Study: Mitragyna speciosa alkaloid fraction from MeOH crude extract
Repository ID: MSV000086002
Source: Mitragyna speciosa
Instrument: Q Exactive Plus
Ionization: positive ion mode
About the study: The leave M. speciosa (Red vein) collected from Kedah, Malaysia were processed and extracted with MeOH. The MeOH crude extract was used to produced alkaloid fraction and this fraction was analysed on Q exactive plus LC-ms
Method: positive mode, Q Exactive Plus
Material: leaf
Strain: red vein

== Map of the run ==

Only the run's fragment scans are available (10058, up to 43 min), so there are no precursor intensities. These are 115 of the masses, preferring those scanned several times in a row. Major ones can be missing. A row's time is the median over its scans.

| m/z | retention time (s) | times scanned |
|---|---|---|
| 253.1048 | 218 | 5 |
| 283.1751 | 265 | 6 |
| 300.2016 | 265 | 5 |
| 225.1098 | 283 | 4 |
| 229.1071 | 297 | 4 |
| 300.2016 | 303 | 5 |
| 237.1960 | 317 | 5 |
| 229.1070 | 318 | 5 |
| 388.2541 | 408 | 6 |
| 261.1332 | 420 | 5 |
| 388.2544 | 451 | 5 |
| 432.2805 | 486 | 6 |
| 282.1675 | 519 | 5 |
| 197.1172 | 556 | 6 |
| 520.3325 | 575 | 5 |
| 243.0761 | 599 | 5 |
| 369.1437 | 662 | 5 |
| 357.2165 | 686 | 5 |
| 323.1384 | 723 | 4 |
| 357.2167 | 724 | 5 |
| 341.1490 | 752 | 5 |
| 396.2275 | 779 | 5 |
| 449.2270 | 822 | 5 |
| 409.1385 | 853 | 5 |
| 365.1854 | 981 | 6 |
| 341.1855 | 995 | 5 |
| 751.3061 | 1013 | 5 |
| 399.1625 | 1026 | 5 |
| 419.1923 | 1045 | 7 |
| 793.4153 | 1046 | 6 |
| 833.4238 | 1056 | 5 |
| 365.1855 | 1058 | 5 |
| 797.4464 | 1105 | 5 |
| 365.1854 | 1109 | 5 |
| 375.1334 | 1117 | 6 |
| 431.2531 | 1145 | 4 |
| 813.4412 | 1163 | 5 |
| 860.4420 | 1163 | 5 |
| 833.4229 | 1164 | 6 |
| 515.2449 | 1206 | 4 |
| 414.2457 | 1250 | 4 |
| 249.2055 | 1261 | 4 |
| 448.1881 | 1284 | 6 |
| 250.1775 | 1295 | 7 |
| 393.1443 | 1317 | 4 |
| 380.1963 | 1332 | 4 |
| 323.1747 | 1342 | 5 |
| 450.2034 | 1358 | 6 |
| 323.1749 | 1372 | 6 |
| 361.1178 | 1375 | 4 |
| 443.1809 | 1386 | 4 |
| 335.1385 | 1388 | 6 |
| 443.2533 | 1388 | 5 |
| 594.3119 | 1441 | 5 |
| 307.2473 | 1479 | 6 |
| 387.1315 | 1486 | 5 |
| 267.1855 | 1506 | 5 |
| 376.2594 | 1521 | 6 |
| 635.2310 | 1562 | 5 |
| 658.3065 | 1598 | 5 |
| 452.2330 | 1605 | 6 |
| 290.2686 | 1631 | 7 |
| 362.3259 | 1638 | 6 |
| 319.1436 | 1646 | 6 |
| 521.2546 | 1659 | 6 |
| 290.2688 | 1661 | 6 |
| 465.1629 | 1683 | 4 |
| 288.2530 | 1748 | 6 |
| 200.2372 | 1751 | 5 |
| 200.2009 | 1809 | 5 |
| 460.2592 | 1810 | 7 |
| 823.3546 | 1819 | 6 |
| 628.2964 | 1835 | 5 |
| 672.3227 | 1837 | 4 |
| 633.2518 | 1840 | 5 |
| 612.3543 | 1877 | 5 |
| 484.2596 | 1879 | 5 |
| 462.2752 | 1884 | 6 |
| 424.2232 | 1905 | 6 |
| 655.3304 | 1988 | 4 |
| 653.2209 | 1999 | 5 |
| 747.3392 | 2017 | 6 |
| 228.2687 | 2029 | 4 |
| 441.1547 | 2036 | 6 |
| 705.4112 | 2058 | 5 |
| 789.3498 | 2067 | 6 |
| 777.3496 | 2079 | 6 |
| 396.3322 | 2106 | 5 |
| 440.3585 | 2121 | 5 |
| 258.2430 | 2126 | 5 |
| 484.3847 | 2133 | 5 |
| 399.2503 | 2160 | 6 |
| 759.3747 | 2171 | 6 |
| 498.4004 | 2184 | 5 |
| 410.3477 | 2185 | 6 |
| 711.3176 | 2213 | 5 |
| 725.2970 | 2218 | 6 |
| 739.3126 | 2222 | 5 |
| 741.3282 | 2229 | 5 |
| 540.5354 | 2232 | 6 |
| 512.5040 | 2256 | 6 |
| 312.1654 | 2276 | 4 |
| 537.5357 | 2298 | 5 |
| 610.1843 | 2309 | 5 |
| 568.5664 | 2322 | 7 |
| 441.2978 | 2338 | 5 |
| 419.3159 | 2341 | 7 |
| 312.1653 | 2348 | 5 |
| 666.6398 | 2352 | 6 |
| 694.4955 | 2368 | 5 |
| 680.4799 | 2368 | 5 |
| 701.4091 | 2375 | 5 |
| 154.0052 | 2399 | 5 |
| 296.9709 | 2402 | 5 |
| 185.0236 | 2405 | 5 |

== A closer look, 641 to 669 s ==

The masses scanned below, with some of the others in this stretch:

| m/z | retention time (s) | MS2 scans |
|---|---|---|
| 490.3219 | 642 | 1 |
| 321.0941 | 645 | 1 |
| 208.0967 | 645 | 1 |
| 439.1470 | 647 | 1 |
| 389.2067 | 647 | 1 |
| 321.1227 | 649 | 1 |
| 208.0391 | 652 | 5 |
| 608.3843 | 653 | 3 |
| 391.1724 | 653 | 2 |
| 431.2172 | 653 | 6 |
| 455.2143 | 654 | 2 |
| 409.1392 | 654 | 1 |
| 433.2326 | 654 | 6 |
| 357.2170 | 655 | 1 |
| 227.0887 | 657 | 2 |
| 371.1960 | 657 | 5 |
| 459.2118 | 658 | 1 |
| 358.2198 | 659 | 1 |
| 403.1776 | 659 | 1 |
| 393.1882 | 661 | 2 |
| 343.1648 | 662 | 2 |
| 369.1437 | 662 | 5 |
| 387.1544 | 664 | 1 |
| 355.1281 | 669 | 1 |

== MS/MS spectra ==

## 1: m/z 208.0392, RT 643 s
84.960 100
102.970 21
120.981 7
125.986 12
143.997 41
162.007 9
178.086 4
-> Probably not a sample metabolite as such: calcium adduct ion, CaC7H10N3O2+. Confidence 0.80.

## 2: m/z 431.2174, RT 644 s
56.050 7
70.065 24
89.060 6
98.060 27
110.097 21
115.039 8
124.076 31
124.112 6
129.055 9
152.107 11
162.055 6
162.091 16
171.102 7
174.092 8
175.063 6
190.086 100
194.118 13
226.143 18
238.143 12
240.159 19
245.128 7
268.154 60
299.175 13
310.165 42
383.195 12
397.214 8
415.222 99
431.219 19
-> C23H31N2O6+; most likely C23H30N2O6 as [M+H]+. No structure assigned. Confidence 0.96.
Fragment ions:
56.050 C3H6N+
70.065 C4H8N+
98.060 C5H8NO+
110.097 C7H12N+
115.039 C5H7O3+
124.076 C7H10NO+
124.112 C8H14N+
129.055 C6H9O3+
152.107 C9H14NO+
162.055 C9H8NO2+
162.091 C10H12NO+
171.102 C9H15O3+
174.092 C11H12NO+
190.086 C11H12NO2+
194.118 C11H16NO2+
226.143 C12H20NO3+
238.143 C13H20NO3+
240.159 C13H22NO3+
245.128 C14H17N2O2+
268.154 C14H22NO4+
299.175 C18H23N2O2+
310.165 C16H24NO5+
383.195 C22H27N2O4+ (CH4O2 lost)
431.219 precursor

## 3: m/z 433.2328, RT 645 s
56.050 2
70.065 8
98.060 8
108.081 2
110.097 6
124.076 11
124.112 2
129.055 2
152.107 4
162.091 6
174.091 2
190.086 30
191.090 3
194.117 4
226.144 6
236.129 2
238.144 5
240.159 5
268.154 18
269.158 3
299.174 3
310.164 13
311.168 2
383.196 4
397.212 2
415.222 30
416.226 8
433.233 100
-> C23H33N2O6+; most likely C23H32N2O6 as [M+H]+. No structure assigned. Confidence 0.99. Class: Indoles and derivatives.
Ranked candidates for C23H32N2O6 [M+H]+:
CCC1CN2CCC3(O)c4c(cccc4OC)NC3(O)C2CC1C(=COC)C(=O)OC: 18%
other: 82%
Fragment ions:
56.050 C3H6N+
70.065 C4H8N+
98.060 C5H8NO+
108.081 C7H10N+
110.097 C7H12N+
124.076 C7H10NO+
124.112 C8H14N+
129.055 C6H9O3+
152.107 C9H14NO+
162.091 C10H12NO+
174.091 C11H12NO+
190.086 C11H12NO2+
194.117 C11H16NO2+
226.144 C12H20NO3+
236.129 C13H18NO3+
238.144 C13H20NO3+
240.159 C13H22NO3+
268.154 C14H22NO4+
299.174 C18H23N2O2+
310.164 C16H24NO5+
383.196 C22H27N2O4+
397.212 C23H29N2O4+ (2 H2O lost)
415.222 C23H31N2O5+ (H2O lost)
433.233 precursor

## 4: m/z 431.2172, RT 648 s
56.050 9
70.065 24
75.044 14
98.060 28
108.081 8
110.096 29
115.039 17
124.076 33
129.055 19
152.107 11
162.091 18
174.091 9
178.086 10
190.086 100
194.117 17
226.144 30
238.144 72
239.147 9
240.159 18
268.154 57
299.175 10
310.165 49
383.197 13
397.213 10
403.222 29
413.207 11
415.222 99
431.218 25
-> C23H31N2O6+; most likely C23H30N2O6 as [M+H]+. No structure assigned. Confidence 0.95.
Fragment ions:
56.050 C3H6N+
70.065 C4H8N+
75.044 C3H7O2+
98.060 C5H8NO+
108.081 C7H10N+
110.096 C7H12N+
115.039 C5H7O3+
124.076 C7H10NO+
129.055 C6H9O3+
152.107 C9H14NO+
162.091 C10H12NO+
174.091 C11H12NO+
178.086 C10H12NO2+
190.086 C11H12NO2+
194.117 C11H16NO2+
226.144 C12H20NO3+
238.144 C13H20NO3+
240.159 C13H22NO3+
268.154 C14H22NO4+
299.175 C18H23N2O2+
310.165 C16H24NO5+
383.197 C22H27N2O4+ (CH4O2 lost)
403.222 C22H31N2O5+ (CO lost)
413.207 C23H29N2O5+ (H2O lost)
431.218 precursor

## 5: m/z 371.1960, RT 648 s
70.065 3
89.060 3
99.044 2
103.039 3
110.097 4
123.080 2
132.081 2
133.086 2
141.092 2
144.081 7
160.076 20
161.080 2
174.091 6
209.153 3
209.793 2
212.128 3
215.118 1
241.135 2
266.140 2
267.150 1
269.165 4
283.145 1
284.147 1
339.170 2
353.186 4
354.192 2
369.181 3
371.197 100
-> C21H27N2O4+; most likely C21H26N2O4 as [M+H]+. No structure assigned. Confidence 0.94.
Fragment ions:
70.065 C4H8N+
99.044 C5H7O2+
103.039 C4H7O3+
110.097 C7H12N+
123.080 C8H11O+
132.081 C9H10N+
141.092 C8H13O2+
144.081 C10H10N+
160.076 C10H10NO+
174.091 C11H12NO+
209.153 C13H21O2+
212.128 C11H18NO3+
215.118 C13H15N2O+
241.135 C15H17N2O+
266.140 C14H20NO4+
267.150 C17H19N2O+
269.165 C17H21N2O+
283.145 C17H19N2O2+ (C4H8O2 lost)
339.170 C20H23N2O3+ (CH4O lost)
353.186 C21H25N2O3+ (H2O lost)
371.197 precursor

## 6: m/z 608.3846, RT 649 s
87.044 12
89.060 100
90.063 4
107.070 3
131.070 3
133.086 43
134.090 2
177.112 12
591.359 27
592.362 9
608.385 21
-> Formula C26H54O14, ion [M+NH4]+. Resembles HO-PEG13-OH (OCCOCCOCCOCCOCCOCCOCCOCCOCCOCCOCCOCCOCCO) but not peak for peak; possibly an isomer.
Fragment ions:
87.044 C4H7O2+
89.060 C4H9O2+
133.086 C6H13O3+
177.112 C8H17O4+
608.385 precursor

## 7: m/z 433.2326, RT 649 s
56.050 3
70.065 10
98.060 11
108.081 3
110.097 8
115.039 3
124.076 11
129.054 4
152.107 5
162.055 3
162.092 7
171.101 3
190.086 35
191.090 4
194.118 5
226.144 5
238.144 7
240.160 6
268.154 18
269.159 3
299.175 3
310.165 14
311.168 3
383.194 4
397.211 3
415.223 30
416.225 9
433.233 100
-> C23H33N2O6+; most likely C23H32N2O6 as [M+H]+. No structure assigned. Confidence 0.98.
Ranked candidates for C23H32N2O6 [M+H]+:
CCC1CN2CCC3(O)c4c(cccc4OC)NC3(O)C2CC1C(=COC)C(=O)OC: 18%
other: 82%
Fragment ions:
56.050 C3H6N+
70.065 C4H8N+
98.060 C5H8NO+
108.081 C7H10N+
110.097 C7H12N+
115.039 C5H7O3+
124.076 C7H10NO+
129.054 C6H9O3+
152.107 C9H14NO+
162.055 C9H8NO2+
162.092 C10H12NO+
171.101 C9H15O3+
190.086 C11H12NO2+
194.118 C11H16NO2+
226.144 C12H20NO3+
238.144 C13H20NO3+
240.160 C13H22NO3+
268.154 C14H22NO4+
299.175 C18H23N2O2+
310.165 C16H24NO5+
397.211 C23H29N2O4+ (2 H2O lost)
415.223 C23H31N2O5+ (H2O lost)
433.233 precursor

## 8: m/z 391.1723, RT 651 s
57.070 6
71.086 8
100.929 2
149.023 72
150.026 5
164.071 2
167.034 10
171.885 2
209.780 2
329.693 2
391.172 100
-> Ion formula probably C19H28NaO7+. Confidence 0.52.
Fragment ions:
57.070 C4H9+
71.086 C5H11+
149.023 C8H5O3+
167.034 C8H7O4+
391.172 precursor

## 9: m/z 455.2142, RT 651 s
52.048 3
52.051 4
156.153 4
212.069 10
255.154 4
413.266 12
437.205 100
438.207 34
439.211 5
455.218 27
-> C23H32N2NaO6+; most likely C23H32N2O6 as [M+Na]+. No structure assigned. This ion alone may not settle the call. Confidence 0.93.
Fragment ions:
212.069 C11H11NNaO2+
437.205 C23H30N2NaO5+ (H2O lost)
455.218 precursor

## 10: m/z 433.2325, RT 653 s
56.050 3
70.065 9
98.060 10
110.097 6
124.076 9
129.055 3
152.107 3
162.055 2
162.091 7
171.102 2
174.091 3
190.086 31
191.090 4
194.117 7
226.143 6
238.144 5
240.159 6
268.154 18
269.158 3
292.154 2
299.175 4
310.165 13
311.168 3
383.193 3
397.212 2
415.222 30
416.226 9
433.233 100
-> C23H33N2O6+; most likely C23H32N2O6 as [M+H]+. No structure assigned. Confidence 0.99.
Ranked candidates for C23H32N2O6 [M+H]+:
CCC1CN2CCC3(O)c4c(cccc4OC)NC3(O)C2CC1C(=COC)C(=O)OC: 18%
other: 82%
Fragment ions:
56.050 C3H6N+
70.065 C4H8N+
98.060 C5H8NO+
110.097 C7H12N+
124.076 C7H10NO+
129.055 C6H9O3+
152.107 C9H14NO+
162.055 C9H8NO2+
162.091 C10H12NO+
171.102 C9H15O3+
174.091 C11H12NO+
190.086 C11H12NO2+
194.117 C11H16NO2+
226.143 C12H20NO3+
238.144 C13H20NO3+
240.159 C13H22NO3+
268.154 C14H22NO4+
292.154 C16H22NO4+
299.175 C18H23N2O2+
310.165 C16H24NO5+
397.212 C23H29N2O4+ (2 H2O lost)
415.222 C23H31N2O5+ (H2O lost)
433.233 precursor

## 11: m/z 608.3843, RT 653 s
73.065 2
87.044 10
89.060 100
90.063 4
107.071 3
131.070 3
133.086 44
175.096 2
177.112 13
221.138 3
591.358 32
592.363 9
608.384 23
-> C26H54O14, [M+NH4]+: HO-PEG13-OH or an isomer (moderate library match). OCCOCCOCCOCCOCCOCCOCCOCCOCCOCCOCCOCCOCCO.
Fragment ions:
73.065 C4H9O+
87.044 C4H7O2+
89.060 C4H9O2+
133.086 C6H13O3+
177.112 C8H17O4+
221.138 C10H21O5+
608.384 precursor

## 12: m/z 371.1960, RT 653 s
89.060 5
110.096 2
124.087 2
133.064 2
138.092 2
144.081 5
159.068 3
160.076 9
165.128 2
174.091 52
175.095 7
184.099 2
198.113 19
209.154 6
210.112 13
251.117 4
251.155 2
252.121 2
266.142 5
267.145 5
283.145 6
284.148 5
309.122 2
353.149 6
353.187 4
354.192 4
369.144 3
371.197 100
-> C21H27N2O4+; most likely C21H26N2O4 as [M+H]+. No structure assigned. Confidence 0.94.
Fragment ions:
133.064 C9H9O+
138.092 C8H12NO+
144.081 C10H10N+
160.076 C10H10NO+
174.091 C11H12NO+
198.113 C10H16NO3+
209.154 C13H21O2+
210.112 C11H16NO3+
251.117 C16H15N2O+
251.155 C17H19N2+
266.142 C17H18N2O+•
283.145 C17H19N2O2+ (C4H8O2 lost)
353.187 C21H25N2O3+ (H2O lost)
371.197 precursor

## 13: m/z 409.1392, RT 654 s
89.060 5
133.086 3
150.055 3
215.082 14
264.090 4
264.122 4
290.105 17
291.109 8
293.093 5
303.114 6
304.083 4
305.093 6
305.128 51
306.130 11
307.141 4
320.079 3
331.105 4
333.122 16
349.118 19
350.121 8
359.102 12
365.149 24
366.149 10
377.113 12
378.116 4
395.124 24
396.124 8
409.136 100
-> Losses from the precursor: CH4O to 377.113, CO2 to 365.149, C2H4O2 to 349.118. Fragments with one fitting formula: 89.060 C4H9O2+. Candidate ion formulas, none certain: C22H21N2O6+, score 0.43; C20H20F3N2O4+, score 0.16. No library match.

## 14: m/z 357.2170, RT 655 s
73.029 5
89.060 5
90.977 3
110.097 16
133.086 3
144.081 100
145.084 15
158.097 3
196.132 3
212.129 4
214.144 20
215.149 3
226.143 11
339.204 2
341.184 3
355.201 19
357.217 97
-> C21H29N2O3+; most likely C21H28N2O3 as [M+H]+. No structure assigned. Confidence 0.98.
Ranked candidates for C21H28N2O3 [M+H]+:
CCC1CN2CCc3c([nH]c4ccccc34)C2CC1C(CO)C(=O)OC: 50%
other: 50%
Fragment ions:
73.029 C3H5O2+
110.097 C7H12N+
144.081 C10H10N+
214.144 C11H20NO3+
226.143 C12H20NO3+
357.217 precursor

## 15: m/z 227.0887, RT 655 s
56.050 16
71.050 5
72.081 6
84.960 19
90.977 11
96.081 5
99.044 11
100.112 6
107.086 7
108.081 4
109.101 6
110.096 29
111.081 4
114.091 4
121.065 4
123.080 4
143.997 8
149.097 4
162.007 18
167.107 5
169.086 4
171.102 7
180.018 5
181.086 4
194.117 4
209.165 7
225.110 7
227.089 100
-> Fragments with one fitting formula: 111.081 C7H11O+, 99.044 C5H7O2+, 96.081 C6H10N+, 71.050 C4H7O+. Formula: undetermined. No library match.

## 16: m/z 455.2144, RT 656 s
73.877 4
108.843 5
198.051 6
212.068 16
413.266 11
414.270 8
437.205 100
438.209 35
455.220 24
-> C23H32N2NaO6+; most likely C23H32N2O6 as [M+Na]+. No structure assigned. This ion alone may not settle the call. Confidence 0.93.
Fragment ions:
212.068 C11H11NNaO2+
437.205 C23H30N2NaO5+ (H2O lost)
455.220 precursor

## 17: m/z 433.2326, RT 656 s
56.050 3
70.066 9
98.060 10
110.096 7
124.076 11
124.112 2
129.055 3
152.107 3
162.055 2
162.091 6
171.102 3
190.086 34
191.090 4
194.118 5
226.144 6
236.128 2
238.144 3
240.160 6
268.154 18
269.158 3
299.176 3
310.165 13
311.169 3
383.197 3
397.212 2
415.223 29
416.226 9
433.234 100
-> C23H33N2O6+; most likely C23H32N2O6 as [M+H]+. No structure assigned. Confidence 0.99.
Ranked candidates for C23H32N2O6 [M+H]+:
CCC1CN2CCC3(O)c4c(cccc4OC)NC3(O)C2CC1C(=COC)C(=O)OC: 18%
other: 82%
Fragment ions:
56.050 C3H6N+
70.066 C4H8N+
98.060 C5H8NO+
110.096 C7H12N+
124.076 C7H10NO+
124.112 C8H14N+
129.055 C6H9O3+
152.107 C9H14NO+
162.055 C9H8NO2+
162.091 C10H12NO+
171.102 C9H15O3+
190.086 C11H12NO2+
194.118 C11H16NO2+
226.144 C12H20NO3+
236.128 C13H18NO3+
238.144 C13H20NO3+
240.160 C13H22NO3+
268.154 C14H22NO4+
299.176 C18H23N2O2+
310.165 C16H24NO5+
383.197 C22H27N2O4+
397.212 C23H29N2O4+ (2 H2O lost)
415.223 C23H31N2O5+ (H2O lost)
433.234 precursor

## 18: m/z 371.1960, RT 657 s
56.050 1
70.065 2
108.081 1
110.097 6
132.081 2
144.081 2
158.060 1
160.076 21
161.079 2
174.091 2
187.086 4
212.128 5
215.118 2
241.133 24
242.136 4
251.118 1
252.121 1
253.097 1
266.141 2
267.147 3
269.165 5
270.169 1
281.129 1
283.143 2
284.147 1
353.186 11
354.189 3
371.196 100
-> C21H27N2O4+; most likely C21H26N2O4 as [M+H]+. No structure assigned. Confidence 0.99.
Fragment ions:
56.050 C3H6N+
70.065 C4H8N+
108.081 C7H10N+
110.097 C7H12N+
132.081 C9H10N+
144.081 C10H10N+
158.060 C10H8NO+
160.076 C10H10NO+
174.091 C11H12NO+
187.086 C11H11N2O+
212.128 C11H18NO3+
215.118 C13H15N2O+
241.133 C15H17N2O+
251.118 C16H15N2O+
253.097 C15H13N2O2+
267.147 C14H21NO4+•
269.165 C17H21N2O+
283.143 C17H19N2O2+ (C4H8O2 lost)
353.186 C21H25N2O3+ (H2O lost)
371.196 precursor

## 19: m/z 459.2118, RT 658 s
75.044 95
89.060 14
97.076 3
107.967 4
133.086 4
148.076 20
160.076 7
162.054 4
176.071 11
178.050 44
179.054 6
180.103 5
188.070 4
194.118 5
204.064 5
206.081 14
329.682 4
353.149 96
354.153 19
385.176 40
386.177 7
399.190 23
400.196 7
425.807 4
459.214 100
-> Losses from the precursor: C2H4O2 to 399.190. Fragments with one fitting formula: 89.060 C4H9O2+, 75.044 C3H7O2+. Candidate ion formulas, none certain: C24H31N2O7+, score 0.35. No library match.

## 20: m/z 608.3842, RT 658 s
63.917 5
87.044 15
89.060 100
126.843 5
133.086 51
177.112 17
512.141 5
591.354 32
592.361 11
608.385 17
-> C26H54O14, seen as [M+NH4]+; assigned to HO-PEG13-OH, OCCOCCOCCOCCOCCOCCOCCOCCOCCOCCOCCOCCOCCO. Confidence 0.94. Class: Organooxygen compounds.
Ranked candidates for C26H54O14 [M+NH4]+:
HO-PEG13-OH, OCCOCCOCCOCCOCCOCCOCCOCCOCCOCCOCCOCCOCCO: 94%
other: 6%
Fragment ions:
87.044 C4H7O2+
89.060 C4H9O2+
133.086 C6H13O3+
177.112 C8H17O4+
608.385 precursor

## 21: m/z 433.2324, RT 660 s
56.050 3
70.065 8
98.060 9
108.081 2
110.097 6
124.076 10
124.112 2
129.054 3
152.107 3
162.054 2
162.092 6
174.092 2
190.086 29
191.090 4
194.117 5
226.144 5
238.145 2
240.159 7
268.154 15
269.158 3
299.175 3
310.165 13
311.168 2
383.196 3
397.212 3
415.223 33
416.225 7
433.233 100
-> C23H33N2O6+; most likely C23H32N2O6 as [M+H]+. No structure assigned. Confidence 0.99. Class: Indoles and derivatives.
Ranked candidates for C23H32N2O6 [M+H]+:
CCC1CN2CCC3(O)c4c(cccc4OC)NC3(O)C2CC1C(=COC)C(=O)OC: 18%
other: 82%
Fragment ions:
56.050 C3H6N+
70.065 C4H8N+
98.060 C5H8NO+
108.081 C7H10N+
110.097 C7H12N+
124.076 C7H10NO+
124.112 C8H14N+
129.054 C6H9O3+
152.107 C9H14NO+
162.054 C9H8NO2+
162.092 C10H12NO+
174.092 C11H12NO+
190.086 C11H12NO2+
194.117 C11H16NO2+
226.144 C12H20NO3+
238.145 C13H20NO3+
240.159 C13H22NO3+
268.154 C14H22NO4+
299.175 C18H23N2O2+
310.165 C16H24NO5+
383.196 C22H27N2O4+
397.212 C23H29N2O4+ (2 H2O lost)
415.223 C23H31N2O5+ (H2O lost)
433.233 precursor

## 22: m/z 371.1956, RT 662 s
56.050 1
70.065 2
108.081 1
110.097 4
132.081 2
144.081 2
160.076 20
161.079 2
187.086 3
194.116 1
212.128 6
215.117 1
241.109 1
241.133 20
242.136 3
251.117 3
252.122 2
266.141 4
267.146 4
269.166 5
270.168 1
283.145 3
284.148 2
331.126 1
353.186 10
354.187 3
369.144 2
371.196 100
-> C21H27N2O4+; most likely C21H26N2O4 as [M+H]+. No structure assigned. Confidence 0.98.
Fragment ions:
56.050 C3H6N+
70.065 C4H8N+
108.081 C7H10N+
110.097 C7H12N+
132.081 C9H10N+
144.081 C10H10N+
160.076 C10H10NO+
187.086 C11H11N2O+
212.128 C11H18NO3+
215.117 C13H15N2O+
241.133 C15H17N2O+
251.117 C16H15N2O+
252.122 C13H18NO4+
266.141 C17H18N2O+•
267.146 C14H21NO4+•
269.166 C17H21N2O+
283.145 C17H19N2O2+ (C4H8O2 lost)
353.186 C21H25N2O3+ (H2O lost)
371.196 precursor

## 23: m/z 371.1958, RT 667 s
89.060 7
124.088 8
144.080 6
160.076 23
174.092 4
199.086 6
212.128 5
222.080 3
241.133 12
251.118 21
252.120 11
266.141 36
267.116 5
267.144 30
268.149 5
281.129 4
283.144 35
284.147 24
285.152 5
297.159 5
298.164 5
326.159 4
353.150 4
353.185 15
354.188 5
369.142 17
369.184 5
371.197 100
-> Ion formula probably C21H27N2O4+. Confidence 0.59.
Fragment ions:
144.080 C10H10N+
160.076 C10H10NO+
174.092 C11H12NO+
199.086 C12H11N2O+
212.128 C11H18NO3+
241.133 C15H17N2O+
251.118 C16H15N2O+
266.141 C17H18N2O+•
281.129 C17H17N2O2+ (C4H10O2 lost)
283.144 C17H19N2O2+ (C4H8O2 lost)
297.159 C18H21N2O2+ (C3H6O2 lost)
353.185 C21H25N2O3+ (H2O lost)
371.197 precursor

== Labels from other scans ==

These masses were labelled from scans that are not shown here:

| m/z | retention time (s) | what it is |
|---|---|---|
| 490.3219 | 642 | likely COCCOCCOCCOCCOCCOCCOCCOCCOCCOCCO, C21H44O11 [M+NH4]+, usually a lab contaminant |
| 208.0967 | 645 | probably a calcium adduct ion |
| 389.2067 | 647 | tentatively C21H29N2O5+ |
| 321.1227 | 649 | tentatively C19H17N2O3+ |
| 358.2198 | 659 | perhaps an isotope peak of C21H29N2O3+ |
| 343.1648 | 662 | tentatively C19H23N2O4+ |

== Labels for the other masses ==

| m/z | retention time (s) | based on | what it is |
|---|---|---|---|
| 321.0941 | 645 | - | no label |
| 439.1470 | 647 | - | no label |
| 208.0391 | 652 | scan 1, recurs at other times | probably a calcium adduct ion (perhaps background, or a peak's tail) |
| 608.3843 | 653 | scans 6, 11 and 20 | HO-PEG13-OH, C26H54O14 [M+NH4]+, usually a lab contaminant |
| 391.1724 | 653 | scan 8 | tentatively C19H28NaO7+ |
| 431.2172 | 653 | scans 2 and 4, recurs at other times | probably C23H30N2O6 [M+H]+ (perhaps background, or a peak's tail) |
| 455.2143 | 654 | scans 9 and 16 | probably C23H32N2O6 [M+Na]+ |
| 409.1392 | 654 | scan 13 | no label |
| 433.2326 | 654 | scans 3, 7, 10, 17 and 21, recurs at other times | probably C23H32N2O6 [M+H]+ (perhaps background, or a peak's tail) |
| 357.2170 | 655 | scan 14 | probably C21H28N2O3 [M+H]+ |
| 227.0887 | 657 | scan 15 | no label |
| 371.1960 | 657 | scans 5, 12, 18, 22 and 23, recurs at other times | probably C21H26N2O4 [M+H]+ (perhaps background, or a peak's tail) |
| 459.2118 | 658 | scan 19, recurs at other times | no label (perhaps background, or a peak's tail) |
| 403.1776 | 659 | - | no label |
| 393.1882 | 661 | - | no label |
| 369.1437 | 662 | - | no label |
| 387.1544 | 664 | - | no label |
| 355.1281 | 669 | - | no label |